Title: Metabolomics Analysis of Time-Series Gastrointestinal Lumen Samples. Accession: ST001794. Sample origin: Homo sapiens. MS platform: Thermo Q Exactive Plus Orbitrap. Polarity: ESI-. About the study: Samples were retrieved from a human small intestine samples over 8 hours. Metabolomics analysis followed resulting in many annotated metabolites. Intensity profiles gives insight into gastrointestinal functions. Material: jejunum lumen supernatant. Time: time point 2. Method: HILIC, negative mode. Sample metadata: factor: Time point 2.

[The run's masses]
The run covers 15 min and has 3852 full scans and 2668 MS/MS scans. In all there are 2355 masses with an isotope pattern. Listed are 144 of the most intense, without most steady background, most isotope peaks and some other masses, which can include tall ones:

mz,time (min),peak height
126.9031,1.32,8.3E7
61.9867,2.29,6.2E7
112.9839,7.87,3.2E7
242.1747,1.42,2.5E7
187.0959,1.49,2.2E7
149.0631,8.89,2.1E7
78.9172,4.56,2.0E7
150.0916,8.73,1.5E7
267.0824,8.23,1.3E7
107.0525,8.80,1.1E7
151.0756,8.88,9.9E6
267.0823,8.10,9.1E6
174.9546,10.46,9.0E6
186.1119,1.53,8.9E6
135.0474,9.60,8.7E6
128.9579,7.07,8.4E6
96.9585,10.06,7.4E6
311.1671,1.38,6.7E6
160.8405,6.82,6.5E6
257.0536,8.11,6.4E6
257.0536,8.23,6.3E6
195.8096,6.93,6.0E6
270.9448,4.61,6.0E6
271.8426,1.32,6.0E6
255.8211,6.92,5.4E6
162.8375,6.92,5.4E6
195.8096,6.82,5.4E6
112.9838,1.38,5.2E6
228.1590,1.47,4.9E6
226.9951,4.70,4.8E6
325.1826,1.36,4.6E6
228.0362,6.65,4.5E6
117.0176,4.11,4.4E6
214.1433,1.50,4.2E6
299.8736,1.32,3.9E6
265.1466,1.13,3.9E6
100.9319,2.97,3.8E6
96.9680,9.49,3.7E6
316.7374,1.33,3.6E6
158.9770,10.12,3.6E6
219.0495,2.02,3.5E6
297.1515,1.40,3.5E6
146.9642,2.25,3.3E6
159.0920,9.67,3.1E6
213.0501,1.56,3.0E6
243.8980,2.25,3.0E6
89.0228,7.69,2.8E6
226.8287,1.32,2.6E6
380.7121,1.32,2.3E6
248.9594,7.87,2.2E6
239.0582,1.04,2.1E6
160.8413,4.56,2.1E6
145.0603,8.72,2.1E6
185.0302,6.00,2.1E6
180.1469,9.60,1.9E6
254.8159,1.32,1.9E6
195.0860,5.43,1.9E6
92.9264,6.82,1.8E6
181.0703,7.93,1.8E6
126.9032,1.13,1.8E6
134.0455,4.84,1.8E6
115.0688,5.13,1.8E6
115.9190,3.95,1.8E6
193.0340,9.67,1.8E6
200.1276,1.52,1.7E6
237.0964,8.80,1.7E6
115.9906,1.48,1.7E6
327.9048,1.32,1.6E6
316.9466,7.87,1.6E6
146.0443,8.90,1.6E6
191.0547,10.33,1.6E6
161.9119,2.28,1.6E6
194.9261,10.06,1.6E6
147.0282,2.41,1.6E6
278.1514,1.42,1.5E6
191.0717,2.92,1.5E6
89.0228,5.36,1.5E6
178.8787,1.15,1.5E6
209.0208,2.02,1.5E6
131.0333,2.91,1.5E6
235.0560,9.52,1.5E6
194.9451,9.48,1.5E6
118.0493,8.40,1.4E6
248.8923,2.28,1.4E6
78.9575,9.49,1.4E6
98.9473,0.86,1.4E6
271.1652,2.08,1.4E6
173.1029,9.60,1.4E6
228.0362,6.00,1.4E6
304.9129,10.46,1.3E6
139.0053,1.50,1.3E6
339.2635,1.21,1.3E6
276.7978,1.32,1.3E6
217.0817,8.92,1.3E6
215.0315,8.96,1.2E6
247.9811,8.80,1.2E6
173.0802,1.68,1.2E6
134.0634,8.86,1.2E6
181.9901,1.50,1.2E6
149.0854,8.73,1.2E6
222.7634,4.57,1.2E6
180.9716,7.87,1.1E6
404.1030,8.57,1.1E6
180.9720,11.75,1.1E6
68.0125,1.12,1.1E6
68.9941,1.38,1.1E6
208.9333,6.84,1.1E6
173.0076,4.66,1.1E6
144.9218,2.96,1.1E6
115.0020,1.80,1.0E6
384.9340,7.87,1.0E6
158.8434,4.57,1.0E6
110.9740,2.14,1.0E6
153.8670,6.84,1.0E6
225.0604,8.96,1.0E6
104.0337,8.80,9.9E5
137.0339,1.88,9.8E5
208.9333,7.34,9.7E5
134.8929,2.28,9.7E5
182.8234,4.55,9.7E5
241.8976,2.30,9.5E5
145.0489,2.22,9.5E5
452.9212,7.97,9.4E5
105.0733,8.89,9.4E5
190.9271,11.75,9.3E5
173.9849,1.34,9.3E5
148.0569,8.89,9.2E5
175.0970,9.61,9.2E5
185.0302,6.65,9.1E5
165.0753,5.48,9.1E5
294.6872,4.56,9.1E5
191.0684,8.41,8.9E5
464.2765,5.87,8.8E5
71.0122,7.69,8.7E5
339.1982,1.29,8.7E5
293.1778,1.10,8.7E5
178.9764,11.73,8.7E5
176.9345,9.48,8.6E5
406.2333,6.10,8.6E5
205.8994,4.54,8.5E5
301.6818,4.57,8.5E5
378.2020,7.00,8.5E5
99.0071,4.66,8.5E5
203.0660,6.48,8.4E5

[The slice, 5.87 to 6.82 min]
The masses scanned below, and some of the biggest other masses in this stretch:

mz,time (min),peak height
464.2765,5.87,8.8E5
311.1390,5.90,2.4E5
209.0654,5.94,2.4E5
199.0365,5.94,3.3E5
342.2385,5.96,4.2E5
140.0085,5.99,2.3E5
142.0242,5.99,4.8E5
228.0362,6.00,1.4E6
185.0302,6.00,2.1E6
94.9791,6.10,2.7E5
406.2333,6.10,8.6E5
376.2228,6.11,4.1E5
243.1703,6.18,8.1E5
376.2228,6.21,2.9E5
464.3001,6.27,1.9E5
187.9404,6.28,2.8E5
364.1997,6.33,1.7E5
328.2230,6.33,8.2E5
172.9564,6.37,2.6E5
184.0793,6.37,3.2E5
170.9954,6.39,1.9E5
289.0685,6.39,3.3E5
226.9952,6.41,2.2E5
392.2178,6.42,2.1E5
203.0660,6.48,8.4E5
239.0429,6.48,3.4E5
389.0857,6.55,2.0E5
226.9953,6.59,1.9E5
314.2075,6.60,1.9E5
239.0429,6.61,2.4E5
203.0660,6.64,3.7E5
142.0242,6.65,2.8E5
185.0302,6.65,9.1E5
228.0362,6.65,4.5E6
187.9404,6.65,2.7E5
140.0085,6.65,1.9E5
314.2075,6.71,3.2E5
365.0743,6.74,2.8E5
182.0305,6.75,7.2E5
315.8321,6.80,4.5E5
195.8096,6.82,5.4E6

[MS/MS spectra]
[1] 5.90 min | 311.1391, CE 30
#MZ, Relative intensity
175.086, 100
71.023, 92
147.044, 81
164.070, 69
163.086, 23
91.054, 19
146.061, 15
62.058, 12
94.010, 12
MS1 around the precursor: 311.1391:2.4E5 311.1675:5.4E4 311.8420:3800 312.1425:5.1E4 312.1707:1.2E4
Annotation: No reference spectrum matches. Tentative formulas, best first: C18H19N2O3- 0.88. The first would be C18H20N2O3 as [M-H]-. Under C18H19N2O3-: assigned ions: 175.086 C10H11N2O-, 164.070 C9H10NO2-, 163.086 C9H11N2O-, 147.044 C9H7O2-, 146.061 C9H8NO-, 91.054 C7H7-, 71.023 C2H3N2O-.

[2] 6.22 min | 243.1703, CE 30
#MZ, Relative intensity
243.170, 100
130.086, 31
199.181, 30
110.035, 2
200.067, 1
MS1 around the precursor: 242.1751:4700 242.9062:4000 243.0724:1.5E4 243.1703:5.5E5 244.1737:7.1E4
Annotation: Likely formula C12H24N2O3 ([M-H]-, ion C12H23N2O3-). Estimated probability 0.93. Likely class: Carboxylic acids and derivatives.
Possible structures for C12H24N2O3 [M-H]- (probability): H-Leu-Ile-OH, CCC(C)C(NC(=O)C(N)CC(C)C)C(=O)O (24%); Leucylleucine, CC(C)CC(N)C(=O)NC(CC(C)C)C(=O)O (13%); H-Ile-Leu-OH, CCC(C)C(N)C(=O)NC(CC(C)C)C(=O)O (4%); CCCNC(C)C(=O)NC(C(=O)O)C(C)CC (in silico) (3%); not listed (56%)
Peaks: 243.170: precursor; 199.181: C11H23N2O- (loss of CO2); 130.086: C6H12NO2-

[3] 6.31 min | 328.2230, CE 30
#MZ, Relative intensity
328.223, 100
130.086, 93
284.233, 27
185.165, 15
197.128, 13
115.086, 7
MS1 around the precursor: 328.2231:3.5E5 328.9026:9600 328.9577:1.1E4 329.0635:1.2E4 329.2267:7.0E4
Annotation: Likely formula C16H31N3O4 ([M-H]-, ion C16H30N3O4-). Estimated probability 0.99.
Possible structures for C16H31N3O4 [M-H]- (probability): Val-Val-Ile, CCC(C)C(NC(=O)C(NC(=O)C(N)C(C)C)C(C)C)C(=O)O (10%); Val-Val-Leu, CC(C)CC(NC(=O)C(NC(=O)C(N)C(C)C)C(C)C)C(=O)O (9%); not listed (81%)
Peaks: 328.223: precursor; 284.233: C15H30N3O2- (loss of CO2); 197.128: C10H17N2O2-; 185.165: C10H21N2O-; 130.086: C6H12NO2-; 115.086: C5H11N2O-

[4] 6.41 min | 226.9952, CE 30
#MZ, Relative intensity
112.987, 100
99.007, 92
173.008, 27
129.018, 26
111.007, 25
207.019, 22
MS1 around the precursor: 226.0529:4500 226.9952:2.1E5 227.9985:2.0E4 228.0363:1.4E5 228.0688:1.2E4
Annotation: Likely formula C6H9ClO7 ([M-H]-, ion C6H8ClO7-). A better scan would help confirm this. Estimated probability 0.75.
Possible structures (probability): O=C1OC(C(O)CO)C2(O)OC12O as [M+Cl]- (6%); 5-[(1S)-1,2-dihydroxyethyl]-4-hydroperoxyoxolane-2,3-dione, O=C1OC(C(O)CO)C(OO)C1=O as [M+Cl]- (5%); 5-[(1S)-1,2-dihydroxyethyl]-3,3-dihydroxyoxolane-2,4-dione, O=C1OC(C(O)CO)C(=O)C1(O)O as [M+Cl]- (5%); O=C(O)C(O)C(O)C(Cl)C(O)C(=O)O as [M-H]- (in silico) (3%); not listed (81%)
Peaks: 173.008: C6H5O6-; 129.018: C5H5O4- (loss of CH3ClO3); 112.987: C4HO4-; 111.007: C5H3O3-; 99.007: C4H3O3-

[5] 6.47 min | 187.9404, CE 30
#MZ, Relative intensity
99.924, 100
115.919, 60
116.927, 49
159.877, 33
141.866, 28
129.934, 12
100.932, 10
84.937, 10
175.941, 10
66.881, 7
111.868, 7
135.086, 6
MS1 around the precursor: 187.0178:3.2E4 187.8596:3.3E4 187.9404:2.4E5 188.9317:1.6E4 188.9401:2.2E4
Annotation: Likely inorganic or metal-containing ion. Estimated probability 0.80.

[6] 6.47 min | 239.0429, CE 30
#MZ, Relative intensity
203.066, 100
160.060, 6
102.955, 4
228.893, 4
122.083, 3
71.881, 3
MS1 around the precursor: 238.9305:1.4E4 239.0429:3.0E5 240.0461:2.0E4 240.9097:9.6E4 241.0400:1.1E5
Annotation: Likely formula C7H12N2O5 ([M+Cl]-, ion C7H12ClN2O5-). This ion alone may not settle the call. Estimated probability 0.91.
Peaks: 203.066: C7H11N2O5- (loss of HCl); 160.060: C6H10NO4- (loss of CH2ClNO)

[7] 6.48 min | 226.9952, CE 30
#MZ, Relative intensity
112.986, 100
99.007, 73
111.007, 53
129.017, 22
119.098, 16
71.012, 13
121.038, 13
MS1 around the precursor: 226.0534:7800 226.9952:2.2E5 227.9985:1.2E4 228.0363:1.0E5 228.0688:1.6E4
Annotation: Likely formula C6H9ClO7 ([M-H]-, ion C6H8ClO7-). A better scan would help confirm this. Estimated probability 0.75.
Possible structures (probability): O=C1OC(C(O)CO)C2(O)OC12O as [M+Cl]- (6%); 5-[(1S)-1,2-dihydroxyethyl]-4-hydroperoxyoxolane-2,3-dione, O=C1OC(C(O)CO)C(OO)C1=O as [M+Cl]- (5%); 5-[(1S)-1,2-dihydroxyethyl]-3,3-dihydroxyoxolane-2,4-dione, O=C1OC(C(O)CO)C(=O)C1(O)O as [M+Cl]- (5%); O=C(O)C(O)C(O)C(Cl)C(O)C(=O)O as [M-H]- (in silico) (3%); not listed (81%)
Peaks: 129.017: C5H5O4- (loss of CH3ClO3); 112.986: C4HO4-; 111.007: C5H3O3-; 99.007: C4H3O3-

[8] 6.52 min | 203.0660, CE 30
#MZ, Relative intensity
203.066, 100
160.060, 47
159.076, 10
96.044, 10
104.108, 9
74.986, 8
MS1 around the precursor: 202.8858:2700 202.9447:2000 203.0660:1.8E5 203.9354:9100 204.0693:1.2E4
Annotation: Appears at about the same time as scan 6, and together they fit one molecule, C7H12N2O5, as [M+Cl]- there and [M-H]- here. The ion is then C7H11N2O5-.
Peaks: 203.066: precursor; 160.060: C6H10NO4- (loss of HNCO); 159.076: C6H11N2O3- (loss of CO2); 96.044: C5H6NO-

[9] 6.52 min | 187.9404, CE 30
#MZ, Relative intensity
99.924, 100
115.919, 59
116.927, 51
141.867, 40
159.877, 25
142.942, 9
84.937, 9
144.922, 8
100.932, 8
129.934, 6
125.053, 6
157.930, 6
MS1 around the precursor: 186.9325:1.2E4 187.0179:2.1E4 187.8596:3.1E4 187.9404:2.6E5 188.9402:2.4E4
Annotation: Likely inorganic or metal-containing ion. Estimated probability 0.80.

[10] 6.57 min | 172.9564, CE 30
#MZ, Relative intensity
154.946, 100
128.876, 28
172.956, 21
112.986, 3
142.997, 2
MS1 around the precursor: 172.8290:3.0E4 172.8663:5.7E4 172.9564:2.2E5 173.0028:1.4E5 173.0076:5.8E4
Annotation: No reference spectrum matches. Tentative formulas, best first: C7H3Cl2O- 0.25; C5H2ClN2OS- 0.19. Losses from the precursor: H2O to 154.946. The spectrum may be mixed.

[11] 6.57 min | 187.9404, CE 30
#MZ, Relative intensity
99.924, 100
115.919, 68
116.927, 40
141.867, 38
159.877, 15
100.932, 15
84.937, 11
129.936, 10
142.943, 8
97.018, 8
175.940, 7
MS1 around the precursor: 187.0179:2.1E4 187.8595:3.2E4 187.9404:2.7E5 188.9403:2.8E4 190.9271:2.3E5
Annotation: Likely inorganic or metal-containing ion. Estimated probability 0.80.

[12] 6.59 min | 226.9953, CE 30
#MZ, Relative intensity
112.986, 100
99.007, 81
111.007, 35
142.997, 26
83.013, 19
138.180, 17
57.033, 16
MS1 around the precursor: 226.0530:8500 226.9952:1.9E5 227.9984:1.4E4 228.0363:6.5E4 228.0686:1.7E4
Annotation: Likely formula C6H9ClO7 ([M-H]-, ion C6H8ClO7-). A better scan would help confirm this. Estimated probability 0.75.
Possible structures (probability): O=C1OC(C(O)CO)C2(O)OC12O as [M+Cl]- (6%); 5-[(1S)-1,2-dihydroxyethyl]-4-hydroperoxyoxolane-2,3-dione, O=C1OC(C(O)CO)C(OO)C1=O as [M+Cl]- (5%); 5-[(1S)-1,2-dihydroxyethyl]-3,3-dihydroxyoxolane-2,4-dione, O=C1OC(C(O)CO)C(=O)C1(O)O as [M+Cl]- (5%); O=C(O)C(O)C(O)C(Cl)C(O)C(=O)O as [M-H]- (in silico) (3%); not listed (81%)
Peaks: 142.997: C5H3O5-; 112.986: C4HO4-; 111.007: C5H3O3-; 99.007: C4H3O3-; 83.013: C4H3O2-; 57.033: C3H5O-

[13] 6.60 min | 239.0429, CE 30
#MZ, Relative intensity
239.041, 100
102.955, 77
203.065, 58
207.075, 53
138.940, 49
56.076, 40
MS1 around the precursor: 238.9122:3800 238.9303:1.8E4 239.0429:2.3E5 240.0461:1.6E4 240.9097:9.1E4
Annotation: Composition C7H12ClN2O5-; not identified further. This ion alone may not settle the call.

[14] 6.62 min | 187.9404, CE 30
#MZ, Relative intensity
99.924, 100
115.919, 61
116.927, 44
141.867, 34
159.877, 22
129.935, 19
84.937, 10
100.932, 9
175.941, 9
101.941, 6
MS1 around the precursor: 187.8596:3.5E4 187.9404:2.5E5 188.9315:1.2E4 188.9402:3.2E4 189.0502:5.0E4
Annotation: Likely inorganic or metal-containing ion. Estimated probability 0.80.

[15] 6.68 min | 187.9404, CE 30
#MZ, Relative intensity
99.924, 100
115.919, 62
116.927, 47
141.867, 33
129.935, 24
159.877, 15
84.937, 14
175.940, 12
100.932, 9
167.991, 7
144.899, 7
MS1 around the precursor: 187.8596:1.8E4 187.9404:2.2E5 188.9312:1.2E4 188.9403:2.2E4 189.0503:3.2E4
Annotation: Likely inorganic or metal-containing ion. Estimated probability 0.80.

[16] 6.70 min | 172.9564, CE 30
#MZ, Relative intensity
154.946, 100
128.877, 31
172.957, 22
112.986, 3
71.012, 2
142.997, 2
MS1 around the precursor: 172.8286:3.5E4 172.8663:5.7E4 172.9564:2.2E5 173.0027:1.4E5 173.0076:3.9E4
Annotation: Likely inorganic or metal-containing ion. A better scan would help confirm this. Estimated probability 0.78. The spectrum may be mixed.

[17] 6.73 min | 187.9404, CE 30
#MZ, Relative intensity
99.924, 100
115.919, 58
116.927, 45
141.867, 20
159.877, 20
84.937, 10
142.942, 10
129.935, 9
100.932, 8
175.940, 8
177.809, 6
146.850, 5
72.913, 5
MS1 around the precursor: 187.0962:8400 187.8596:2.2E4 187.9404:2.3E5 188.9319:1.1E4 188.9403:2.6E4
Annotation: Likely inorganic or metal-containing ion. Estimated probability 0.80.

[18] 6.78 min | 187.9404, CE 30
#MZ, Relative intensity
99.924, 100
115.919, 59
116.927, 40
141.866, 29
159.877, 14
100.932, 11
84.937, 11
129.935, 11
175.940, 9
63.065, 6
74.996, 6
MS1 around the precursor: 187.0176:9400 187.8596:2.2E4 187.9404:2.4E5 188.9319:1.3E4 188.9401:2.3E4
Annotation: Likely inorganic or metal-containing ion. Estimated probability 0.80.

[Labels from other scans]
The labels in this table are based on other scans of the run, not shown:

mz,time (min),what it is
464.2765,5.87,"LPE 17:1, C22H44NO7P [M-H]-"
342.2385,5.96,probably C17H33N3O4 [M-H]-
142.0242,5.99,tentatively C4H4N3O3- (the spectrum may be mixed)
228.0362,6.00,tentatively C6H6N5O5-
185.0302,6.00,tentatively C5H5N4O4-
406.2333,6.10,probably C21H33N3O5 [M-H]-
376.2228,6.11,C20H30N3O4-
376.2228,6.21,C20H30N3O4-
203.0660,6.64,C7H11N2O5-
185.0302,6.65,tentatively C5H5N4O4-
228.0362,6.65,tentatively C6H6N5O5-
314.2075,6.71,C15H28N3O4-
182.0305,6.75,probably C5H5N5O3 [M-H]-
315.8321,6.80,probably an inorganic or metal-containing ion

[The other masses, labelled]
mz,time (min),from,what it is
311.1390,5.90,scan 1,no label
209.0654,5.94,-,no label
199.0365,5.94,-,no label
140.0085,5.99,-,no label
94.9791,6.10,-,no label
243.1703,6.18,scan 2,probably C12H24N2O3 [M-H]-
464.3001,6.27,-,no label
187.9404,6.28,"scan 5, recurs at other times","probably an inorganic or metal-containing ion (perhaps background, or a peak's tail)"
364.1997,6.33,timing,probably [M+Cl]- of the molecule that gives 328.2230 (C16H31N3O4)
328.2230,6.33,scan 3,probably C16H31N3O4 [M-H]-
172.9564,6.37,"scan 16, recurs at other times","probably an inorganic or metal-containing ion (perhaps background, or a peak's tail)"
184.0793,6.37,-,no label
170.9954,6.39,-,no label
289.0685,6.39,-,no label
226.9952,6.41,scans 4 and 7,probably C6H9ClO7 [M-H]-
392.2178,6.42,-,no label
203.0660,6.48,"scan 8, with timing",probably [M-H]- of the molecule that gives 239.0429 (C7H12N2O5)
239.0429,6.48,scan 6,probably C7H12N2O5 [M+Cl]-
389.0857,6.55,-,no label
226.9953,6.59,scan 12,probably C6H9ClO7 [M-H]-
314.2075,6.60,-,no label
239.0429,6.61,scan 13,probably C7H12ClN2O5-
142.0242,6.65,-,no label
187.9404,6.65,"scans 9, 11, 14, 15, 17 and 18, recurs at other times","probably an inorganic or metal-containing ion (perhaps background, or a peak's tail)"
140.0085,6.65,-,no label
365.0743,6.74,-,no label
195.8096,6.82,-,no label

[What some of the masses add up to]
- At 6.33 min, 2 masses probably come from one molecule, C16H31N3O4: 328.2230 [M-H]- and 364.1997 [M+Cl]-.
- At 6.48 min, 2 masses probably come from one molecule, C7H12N2O5: 239.0429 [M+Cl]- and 203.0660 [M-H]-.